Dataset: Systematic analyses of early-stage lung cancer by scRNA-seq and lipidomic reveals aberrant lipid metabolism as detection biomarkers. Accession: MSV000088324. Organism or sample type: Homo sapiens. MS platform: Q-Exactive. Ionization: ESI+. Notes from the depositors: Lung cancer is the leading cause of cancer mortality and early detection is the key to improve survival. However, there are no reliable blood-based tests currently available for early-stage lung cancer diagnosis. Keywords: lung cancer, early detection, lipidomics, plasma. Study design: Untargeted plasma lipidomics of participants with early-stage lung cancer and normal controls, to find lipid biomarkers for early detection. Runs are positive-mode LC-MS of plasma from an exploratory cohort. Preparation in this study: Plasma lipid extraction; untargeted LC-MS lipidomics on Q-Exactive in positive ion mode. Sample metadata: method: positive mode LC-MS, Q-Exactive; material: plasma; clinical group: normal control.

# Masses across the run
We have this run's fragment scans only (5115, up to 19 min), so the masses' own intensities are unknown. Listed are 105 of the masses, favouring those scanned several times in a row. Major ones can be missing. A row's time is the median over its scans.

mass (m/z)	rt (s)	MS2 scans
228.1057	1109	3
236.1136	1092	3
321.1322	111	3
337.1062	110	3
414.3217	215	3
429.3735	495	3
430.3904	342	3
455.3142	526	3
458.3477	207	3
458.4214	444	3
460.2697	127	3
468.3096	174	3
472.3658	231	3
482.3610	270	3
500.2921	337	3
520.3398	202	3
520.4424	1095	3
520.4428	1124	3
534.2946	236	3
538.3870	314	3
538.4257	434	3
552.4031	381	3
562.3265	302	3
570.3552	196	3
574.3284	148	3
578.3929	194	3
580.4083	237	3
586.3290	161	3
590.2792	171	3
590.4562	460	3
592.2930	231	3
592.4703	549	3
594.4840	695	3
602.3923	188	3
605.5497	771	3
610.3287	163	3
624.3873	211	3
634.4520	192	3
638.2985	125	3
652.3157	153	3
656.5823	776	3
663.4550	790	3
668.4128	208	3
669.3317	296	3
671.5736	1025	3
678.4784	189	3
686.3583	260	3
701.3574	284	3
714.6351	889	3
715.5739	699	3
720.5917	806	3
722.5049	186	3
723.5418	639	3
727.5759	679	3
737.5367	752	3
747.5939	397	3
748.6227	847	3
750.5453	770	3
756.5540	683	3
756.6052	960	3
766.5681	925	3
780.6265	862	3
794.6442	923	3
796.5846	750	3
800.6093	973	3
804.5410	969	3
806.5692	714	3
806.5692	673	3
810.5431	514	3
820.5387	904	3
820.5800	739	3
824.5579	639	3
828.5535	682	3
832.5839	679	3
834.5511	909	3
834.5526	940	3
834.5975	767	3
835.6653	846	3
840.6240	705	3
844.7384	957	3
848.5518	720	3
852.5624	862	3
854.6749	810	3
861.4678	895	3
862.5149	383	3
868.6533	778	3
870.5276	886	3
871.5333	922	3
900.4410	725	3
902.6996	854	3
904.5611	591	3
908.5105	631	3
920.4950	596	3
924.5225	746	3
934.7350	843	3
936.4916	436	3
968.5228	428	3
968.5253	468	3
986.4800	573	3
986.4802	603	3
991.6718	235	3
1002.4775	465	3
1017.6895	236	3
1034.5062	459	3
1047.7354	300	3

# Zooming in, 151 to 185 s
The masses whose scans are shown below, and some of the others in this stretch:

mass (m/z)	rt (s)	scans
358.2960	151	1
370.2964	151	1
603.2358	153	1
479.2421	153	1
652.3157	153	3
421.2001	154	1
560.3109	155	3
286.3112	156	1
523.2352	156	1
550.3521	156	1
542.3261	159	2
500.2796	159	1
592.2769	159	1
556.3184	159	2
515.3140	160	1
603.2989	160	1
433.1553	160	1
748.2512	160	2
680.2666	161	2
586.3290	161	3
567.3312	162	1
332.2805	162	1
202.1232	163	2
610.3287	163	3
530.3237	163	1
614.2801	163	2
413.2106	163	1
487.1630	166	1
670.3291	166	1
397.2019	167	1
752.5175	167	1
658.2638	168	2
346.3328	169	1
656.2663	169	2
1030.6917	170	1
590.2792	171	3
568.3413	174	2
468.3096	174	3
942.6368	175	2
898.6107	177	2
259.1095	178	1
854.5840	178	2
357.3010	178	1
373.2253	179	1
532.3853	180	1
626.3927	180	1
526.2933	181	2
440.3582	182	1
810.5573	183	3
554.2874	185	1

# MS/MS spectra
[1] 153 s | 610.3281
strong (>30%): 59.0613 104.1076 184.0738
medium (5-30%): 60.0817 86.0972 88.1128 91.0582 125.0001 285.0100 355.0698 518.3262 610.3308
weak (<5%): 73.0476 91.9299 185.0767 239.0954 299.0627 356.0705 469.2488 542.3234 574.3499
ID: Fragments with one fitting formula: 104.1076 C5H14NO+, 88.1128 C5H14N+, 86.0972 C5H12N+, 60.0817 C3H10N+, 59.0613 C2H7N2+. Commonly read as 104.1076 (choline), though other structures fit.

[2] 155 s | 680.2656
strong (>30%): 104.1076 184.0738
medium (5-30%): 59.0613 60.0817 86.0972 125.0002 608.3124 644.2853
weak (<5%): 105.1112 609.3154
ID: Fragments with one fitting formula: 104.1076 C5H14NO+, 86.0972 C5H12N+, 60.0817 C3H10N+, 59.0613 C2H7N2+. Commonly read as 104.1076 (choline), though other structures fit.

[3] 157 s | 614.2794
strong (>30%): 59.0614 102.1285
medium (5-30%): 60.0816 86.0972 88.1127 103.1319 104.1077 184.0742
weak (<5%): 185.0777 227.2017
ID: Fragments with one fitting formula: 104.1077 C5H14NO+, 102.1285 C6H16N+, 88.1127 C5H14N+, 86.0972 C5H12N+, 60.0816 C3H10N+, 59.0614 C2H7N2+.

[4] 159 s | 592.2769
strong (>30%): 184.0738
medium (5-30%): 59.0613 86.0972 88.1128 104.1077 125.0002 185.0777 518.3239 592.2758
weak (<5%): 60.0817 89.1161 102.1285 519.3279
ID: Fragments with one fitting formula: 104.1077 C5H14NO+, 88.1128 C5H14N+, 86.0972 C5H12N+, 59.0613 C2H7N2+.

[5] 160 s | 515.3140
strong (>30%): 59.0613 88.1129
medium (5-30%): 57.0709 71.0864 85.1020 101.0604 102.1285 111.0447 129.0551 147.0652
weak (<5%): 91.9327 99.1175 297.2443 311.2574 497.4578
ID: Best ion formula, uncertain: C29H48KO5+. This ion alone may not settle the call. Much of the strong signal is not assigned to this ion.

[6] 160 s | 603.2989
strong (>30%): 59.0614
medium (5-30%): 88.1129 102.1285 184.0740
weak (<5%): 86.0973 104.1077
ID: Fragments with one fitting formula: 102.1285 C6H16N+, 88.1129 C5H14N+, 59.0614 C2H7N2+.

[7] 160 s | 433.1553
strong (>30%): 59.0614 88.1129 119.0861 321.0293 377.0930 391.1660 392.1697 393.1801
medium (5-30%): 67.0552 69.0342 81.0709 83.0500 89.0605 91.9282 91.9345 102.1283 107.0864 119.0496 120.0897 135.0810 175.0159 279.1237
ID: Neutral losses: C4H8 to 377.0930. Fragments with one fitting formula: 119.0861 C9H11+, 107.0864 C8H11+, 102.1283 C6H16N+, 89.0605 C4H9O2+, 88.1129 C5H14N+, 81.0709 C6H9+, 67.0552 C5H7+, 59.0614 C2H7N2+. Commonly read as 89.0605 (polyethylene glycol unit), though other structures fit.

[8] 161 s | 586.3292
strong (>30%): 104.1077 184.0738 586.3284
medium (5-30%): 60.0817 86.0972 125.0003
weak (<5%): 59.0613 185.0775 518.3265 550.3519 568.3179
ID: Fragments with one fitting formula: 104.1077 C5H14NO+, 86.0972 C5H12N+, 60.0817 C3H10N+. Commonly read as 104.1077 (choline), though other structures fit.

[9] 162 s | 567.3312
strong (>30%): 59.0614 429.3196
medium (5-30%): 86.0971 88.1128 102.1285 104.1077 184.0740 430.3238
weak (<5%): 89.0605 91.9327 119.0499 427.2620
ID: Fragments with one fitting formula: 104.1077 C5H14NO+, 102.1285 C6H16N+, 88.1128 C5H14N+, 86.0971 C5H12N+, 59.0614 C2H7N2+.

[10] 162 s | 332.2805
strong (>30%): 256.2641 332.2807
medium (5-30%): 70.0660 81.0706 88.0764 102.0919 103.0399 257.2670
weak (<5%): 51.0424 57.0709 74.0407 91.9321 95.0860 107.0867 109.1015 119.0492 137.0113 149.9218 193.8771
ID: Best ion formula, uncertain: C18H38NO4+. Estimated probability 0.73.
Peak formulas, by exact mass: 57.0709 C4H9+ | 70.0660 C4H8N+ | 81.0706 C6H9+ | 88.0764 C4H10NO+ | 102.0919 C5H12NO+ | 103.0399 C4H7O3+ | 107.0867 C8H11+ | 256.2641 C16H34NO+ loss of C2H4O3 | 332.2807 precursor

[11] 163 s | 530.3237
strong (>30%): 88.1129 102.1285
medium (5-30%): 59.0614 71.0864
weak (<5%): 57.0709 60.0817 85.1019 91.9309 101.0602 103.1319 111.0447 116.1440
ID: Candidate ion formulas, none certain: C29H44N3O6+ 0.17. Fragments with one fitting formula: 102.1285 C6H16N+, 88.1129 C5H14N+, 71.0864 C5H11+, 59.0614 C2H7N2+.

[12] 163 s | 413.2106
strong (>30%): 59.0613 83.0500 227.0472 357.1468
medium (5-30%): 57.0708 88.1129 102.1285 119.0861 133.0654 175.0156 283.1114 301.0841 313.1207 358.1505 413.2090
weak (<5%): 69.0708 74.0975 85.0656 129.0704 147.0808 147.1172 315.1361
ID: Fragments with one fitting formula: 119.0861 C9H11+, 102.1285 C6H16N+, 88.1129 C5H14N+, 59.0613 C2H7N2+, 57.0708 C4H9+.

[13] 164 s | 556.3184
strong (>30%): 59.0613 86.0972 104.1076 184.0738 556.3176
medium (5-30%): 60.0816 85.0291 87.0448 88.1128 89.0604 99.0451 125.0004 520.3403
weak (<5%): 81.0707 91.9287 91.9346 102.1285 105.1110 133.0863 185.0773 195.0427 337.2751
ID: Fragments with one fitting formula: 104.1076 C5H14NO+, 99.0451 C5H7O2+, 89.0604 C4H9O2+, 88.1128 C5H14N+, 87.0448 C4H7O2+, 86.0972 C5H12N+, 85.0291 C4H5O2+, 60.0816 C3H10N+, 59.0613 C2H7N2+. Commonly read as 104.1076 (choline), though other structures fit.

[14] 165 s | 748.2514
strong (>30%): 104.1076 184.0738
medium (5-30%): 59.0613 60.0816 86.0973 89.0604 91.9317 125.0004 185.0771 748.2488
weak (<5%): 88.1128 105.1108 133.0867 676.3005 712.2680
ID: Fragments with one fitting formula: 104.1076 C5H14NO+, 89.0604 C4H9O2+, 86.0973 C5H12N+, 60.0816 C3H10N+, 59.0613 C2H7N2+. Commonly read as 104.1076 (choline), though other structures fit.

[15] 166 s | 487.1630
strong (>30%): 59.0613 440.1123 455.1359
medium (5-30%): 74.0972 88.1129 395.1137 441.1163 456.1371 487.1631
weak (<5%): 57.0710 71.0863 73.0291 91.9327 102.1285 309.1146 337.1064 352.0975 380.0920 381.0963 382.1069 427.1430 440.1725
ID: Fragments with one fitting formula: 88.1129 C5H14N+, 74.0972 C4H12N+, 59.0613 C2H7N2+.

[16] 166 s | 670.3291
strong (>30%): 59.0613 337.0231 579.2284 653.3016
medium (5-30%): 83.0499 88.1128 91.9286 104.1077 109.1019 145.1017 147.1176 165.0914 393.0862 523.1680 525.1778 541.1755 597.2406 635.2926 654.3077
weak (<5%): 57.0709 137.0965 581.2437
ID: Candidate ion formulas, none certain: C34H48N5O7S+ 0.12; C34H45FN5O8+ 0.09. Neutral losses: H2O + NH3 to 635.2926. Fragments with one fitting formula: 147.1176 C11H15+, 145.1017 C11H13+, 109.1019 C8H13+, 104.1077 C5H14NO+, 88.1128 C5H14N+, 59.0613 C2H7N2+.

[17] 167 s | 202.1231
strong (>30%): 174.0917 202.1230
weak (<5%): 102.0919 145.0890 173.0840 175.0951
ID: Tentatively 6-ethoxy-2,4-dimethylquinoline, CCOc1ccc2nc(C)cc(C)c2c1 (C13H15NO, [M+H]+). Estimated probability 0.67. Class: Quinolines and derivatives.
Peak formulas, by exact mass: 174.0917 C11H12NO+ loss of C2H4 | 202.1230 precursor
Possible structures for C13H15NO [M+H]+ (probability): 6-ethoxy-2,4-dimethylquinoline, CCOc1ccc2nc(C)cc(C)c2c1 (0.67) | none of these (0.33)

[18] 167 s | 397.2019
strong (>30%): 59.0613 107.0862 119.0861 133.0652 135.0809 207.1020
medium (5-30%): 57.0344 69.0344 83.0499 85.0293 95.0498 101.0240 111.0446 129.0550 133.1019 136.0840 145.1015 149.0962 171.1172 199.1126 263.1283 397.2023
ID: Ion C24H29O5+, likely [M+H]+ of C24H28O5; structure open. Estimated probability 0.74.
Peak formulas, by exact mass: 57.0344 C3H5O+ | 69.0344 C4H5O+ | 83.0499 C5H7O+ | 85.0293 C4H5O2+ | 95.0498 C6H7O+ | 101.0240 C4H5O3+ | 107.0862 C8H11+ | 111.0446 C6H7O2+ | 119.0861 C9H11+ | 129.0550 C6H9O3+ | 133.0652 C9H9O+ | 133.1019 C10H13+ | 135.0809 C9H11O+ | 145.1015 C11H13+ | 149.0962 C10H13O+ | 171.1172 C13H15+ | 199.1126 C14H15O+ loss of C10H14O4 | 207.1020 C12H15O3+ loss of C12H14O2 | 263.1283 C15H19O4+ loss of C9H10O | 397.2023 precursor

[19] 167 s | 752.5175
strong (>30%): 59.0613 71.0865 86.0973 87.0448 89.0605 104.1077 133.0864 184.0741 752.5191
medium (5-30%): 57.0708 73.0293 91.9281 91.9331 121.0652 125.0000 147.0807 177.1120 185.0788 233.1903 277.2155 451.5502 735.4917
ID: Neutral losses: NH3 to 735.4917. Fragments with one fitting formula: 104.1077 C5H14NO+, 89.0605 C4H9O2+, 87.0448 C4H7O2+, 86.0973 C5H12N+, 73.0293 C3H5O2+, 71.0865 C5H11+, 59.0613 C2H7N2+, 57.0708 C4H9+. Commonly read as 104.1077 (choline), 89.0605 (polyethylene glycol unit), though other structures fit.

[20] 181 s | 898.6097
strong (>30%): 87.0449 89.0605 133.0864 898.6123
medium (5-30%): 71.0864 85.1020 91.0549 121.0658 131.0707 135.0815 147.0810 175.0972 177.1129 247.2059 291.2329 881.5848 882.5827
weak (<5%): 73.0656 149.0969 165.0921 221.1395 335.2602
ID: Tentatively CCCCCCCCCc1ccc(OCCOCCOCCOCCOCCOCCOCCOCCOCCOCCOCCOCCOCCOCCOCCO)cc1 or a related isomer (C45H84O16, [M+NH4]+). Estimated probability 0.52.
Peak formulas, by exact mass: 71.0864 C5H11+ | 73.0656 C4H9O+ | 85.1020 C6H13+ | 87.0449 C4H7O2+ | 89.0605 C4H9O2+ | 91.0549 C7H7+ | 121.0658 C8H9O+ | 131.0707 C6H11O3+ | 133.0864 C6H13O3+ | 135.0815 C9H11O+ | 147.0810 C10H11O+ | 149.0969 C10H13O+ | 165.0921 C10H13O2+ | 175.0972 C8H15O4+ | 177.1129 C8H17O4+ | 221.1395 C10H21O5+ | 247.2059 C17H27O+ | 291.2329 C19H31O2+ | 335.2602 C21H35O3+ | 881.5848 C45H85O16+ loss of NH3 | 882.5827 C44H84NO16+ loss of CH4 | 898.6123 precursor
Possible structures for C45H84O16 [M+NH4]+ (probability): CCCCCCCCCc1ccc(OCCOCCOCCOCCOCCOCCOCCOCCOCCOCCOCCOCCOCCOCCOCCO)cc1 (0.39) | CCC(C)CCC(CC)c1ccc(OCCOCCOCCOCCOCCOCCOCCOCCOCCOCCOCCOCCOCCOCCOCCO)cc1 (0.04) | none of these (0.57)

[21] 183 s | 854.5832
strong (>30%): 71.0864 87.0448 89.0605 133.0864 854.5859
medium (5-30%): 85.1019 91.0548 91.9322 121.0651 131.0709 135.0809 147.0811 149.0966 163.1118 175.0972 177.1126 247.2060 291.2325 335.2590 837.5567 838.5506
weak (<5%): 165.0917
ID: Tentatively CCCCCCCCCc1ccc(OCCOCCOCCOCCOCCOCCOCCOCCOCCOCCOCCOCCOCCOCCO)cc1 or a related isomer (C43H80O15, [M+NH4]+). Estimated probability 0.52.
Peak formulas, by exact mass: 71.0864 C5H11+ | 85.1019 C6H13+ | 87.0448 C4H7O2+ | 89.0605 C4H9O2+ | 91.0548 C7H7+ | 121.0651 C8H9O+ | 131.0709 C6H11O3+ | 133.0864 C6H13O3+ | 135.0809 C9H11O+ | 147.0811 C10H11O+ | 149.0966 C10H13O+ | 163.1118 C11H15O+ | 175.0972 C8H15O4+ | 177.1126 C8H17O4+ | 247.2060 C17H27O+ | 291.2325 C19H31O2+ | 335.2590 C21H35O3+ | 837.5567 C43H81O15+ loss of NH3 | 854.5859 precursor
Possible structures for C43H80O15 [M+NH4]+ (probability): CCCCCCCCCc1ccc(OCCOCCOCCOCCOCCOCCOCCOCCOCCOCCOCCOCCOCCOCCO)cc1 (0.33) | CCC(C)CCC(CC)c1ccc(OCCOCCOCCOCCOCCOCCOCCOCCOCCOCCOCCOCCOCCOCCO)cc1 (0.06) | CCCCCCC(C)(C)c1ccc(OCCOCCOCCOCCOCCOCCOCCOCCOCCOCCOCCOCCOCCOCCO)cc1 (0.04) | none of these (0.57)

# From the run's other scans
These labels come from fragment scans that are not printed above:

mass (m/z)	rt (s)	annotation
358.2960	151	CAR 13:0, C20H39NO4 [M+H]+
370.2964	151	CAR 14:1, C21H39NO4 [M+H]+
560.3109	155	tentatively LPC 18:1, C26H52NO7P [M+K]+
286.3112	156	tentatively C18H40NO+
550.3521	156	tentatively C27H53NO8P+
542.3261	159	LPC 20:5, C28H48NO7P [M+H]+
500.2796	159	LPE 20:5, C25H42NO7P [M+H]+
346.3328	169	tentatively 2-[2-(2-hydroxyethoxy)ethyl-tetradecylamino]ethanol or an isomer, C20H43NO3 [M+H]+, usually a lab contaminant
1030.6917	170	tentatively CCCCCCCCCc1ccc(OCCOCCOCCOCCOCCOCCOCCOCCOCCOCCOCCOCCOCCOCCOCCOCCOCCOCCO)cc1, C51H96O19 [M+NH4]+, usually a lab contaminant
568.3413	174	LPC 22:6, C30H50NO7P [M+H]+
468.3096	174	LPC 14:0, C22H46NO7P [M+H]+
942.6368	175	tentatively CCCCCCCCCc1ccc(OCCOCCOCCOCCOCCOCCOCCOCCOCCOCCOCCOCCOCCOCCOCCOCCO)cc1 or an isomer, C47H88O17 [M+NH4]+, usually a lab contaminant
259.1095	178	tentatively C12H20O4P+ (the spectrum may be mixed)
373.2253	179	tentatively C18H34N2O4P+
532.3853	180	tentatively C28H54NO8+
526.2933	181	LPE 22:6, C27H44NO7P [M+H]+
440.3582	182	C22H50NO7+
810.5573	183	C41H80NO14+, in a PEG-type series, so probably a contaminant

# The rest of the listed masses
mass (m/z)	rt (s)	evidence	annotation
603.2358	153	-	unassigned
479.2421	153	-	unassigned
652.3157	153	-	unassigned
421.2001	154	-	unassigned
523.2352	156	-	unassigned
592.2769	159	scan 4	unassigned
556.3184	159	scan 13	unassigned
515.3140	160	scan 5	tentatively C29H48KO5+ (the spectrum may be mixed)
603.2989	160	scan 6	unassigned
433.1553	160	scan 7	unassigned
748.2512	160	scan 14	unassigned
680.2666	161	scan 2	unassigned
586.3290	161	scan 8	unassigned
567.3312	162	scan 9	unassigned
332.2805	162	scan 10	tentatively C18H38NO4+
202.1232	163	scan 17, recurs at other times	tentatively 6-ethoxy-2,4-dimethylquinoline, C13H15NO [M+H]+ (perhaps background, or a peak's tail)
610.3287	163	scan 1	unassigned
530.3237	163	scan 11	unassigned
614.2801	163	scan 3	unassigned
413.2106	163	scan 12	unassigned
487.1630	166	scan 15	unassigned
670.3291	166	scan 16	unassigned
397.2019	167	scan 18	probably C24H28O5 [M+H]+
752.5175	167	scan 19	unassigned
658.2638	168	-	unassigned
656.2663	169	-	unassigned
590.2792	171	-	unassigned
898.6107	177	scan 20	tentatively CCCCCCCCCc1ccc(OCCOCCOCCOCCOCCOCCOCCOCCOCCOCCOCCOCCOCCOCCOCCO)cc1 or an isomer, C45H84O16 [M+NH4]+, usually a lab contaminant
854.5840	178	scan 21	tentatively CCCCCCCCCc1ccc(OCCOCCOCCOCCOCCOCCOCCOCCOCCOCCOCCOCCOCCOCCO)cc1 or an isomer, C43H80O15 [M+NH4]+, usually a lab contaminant
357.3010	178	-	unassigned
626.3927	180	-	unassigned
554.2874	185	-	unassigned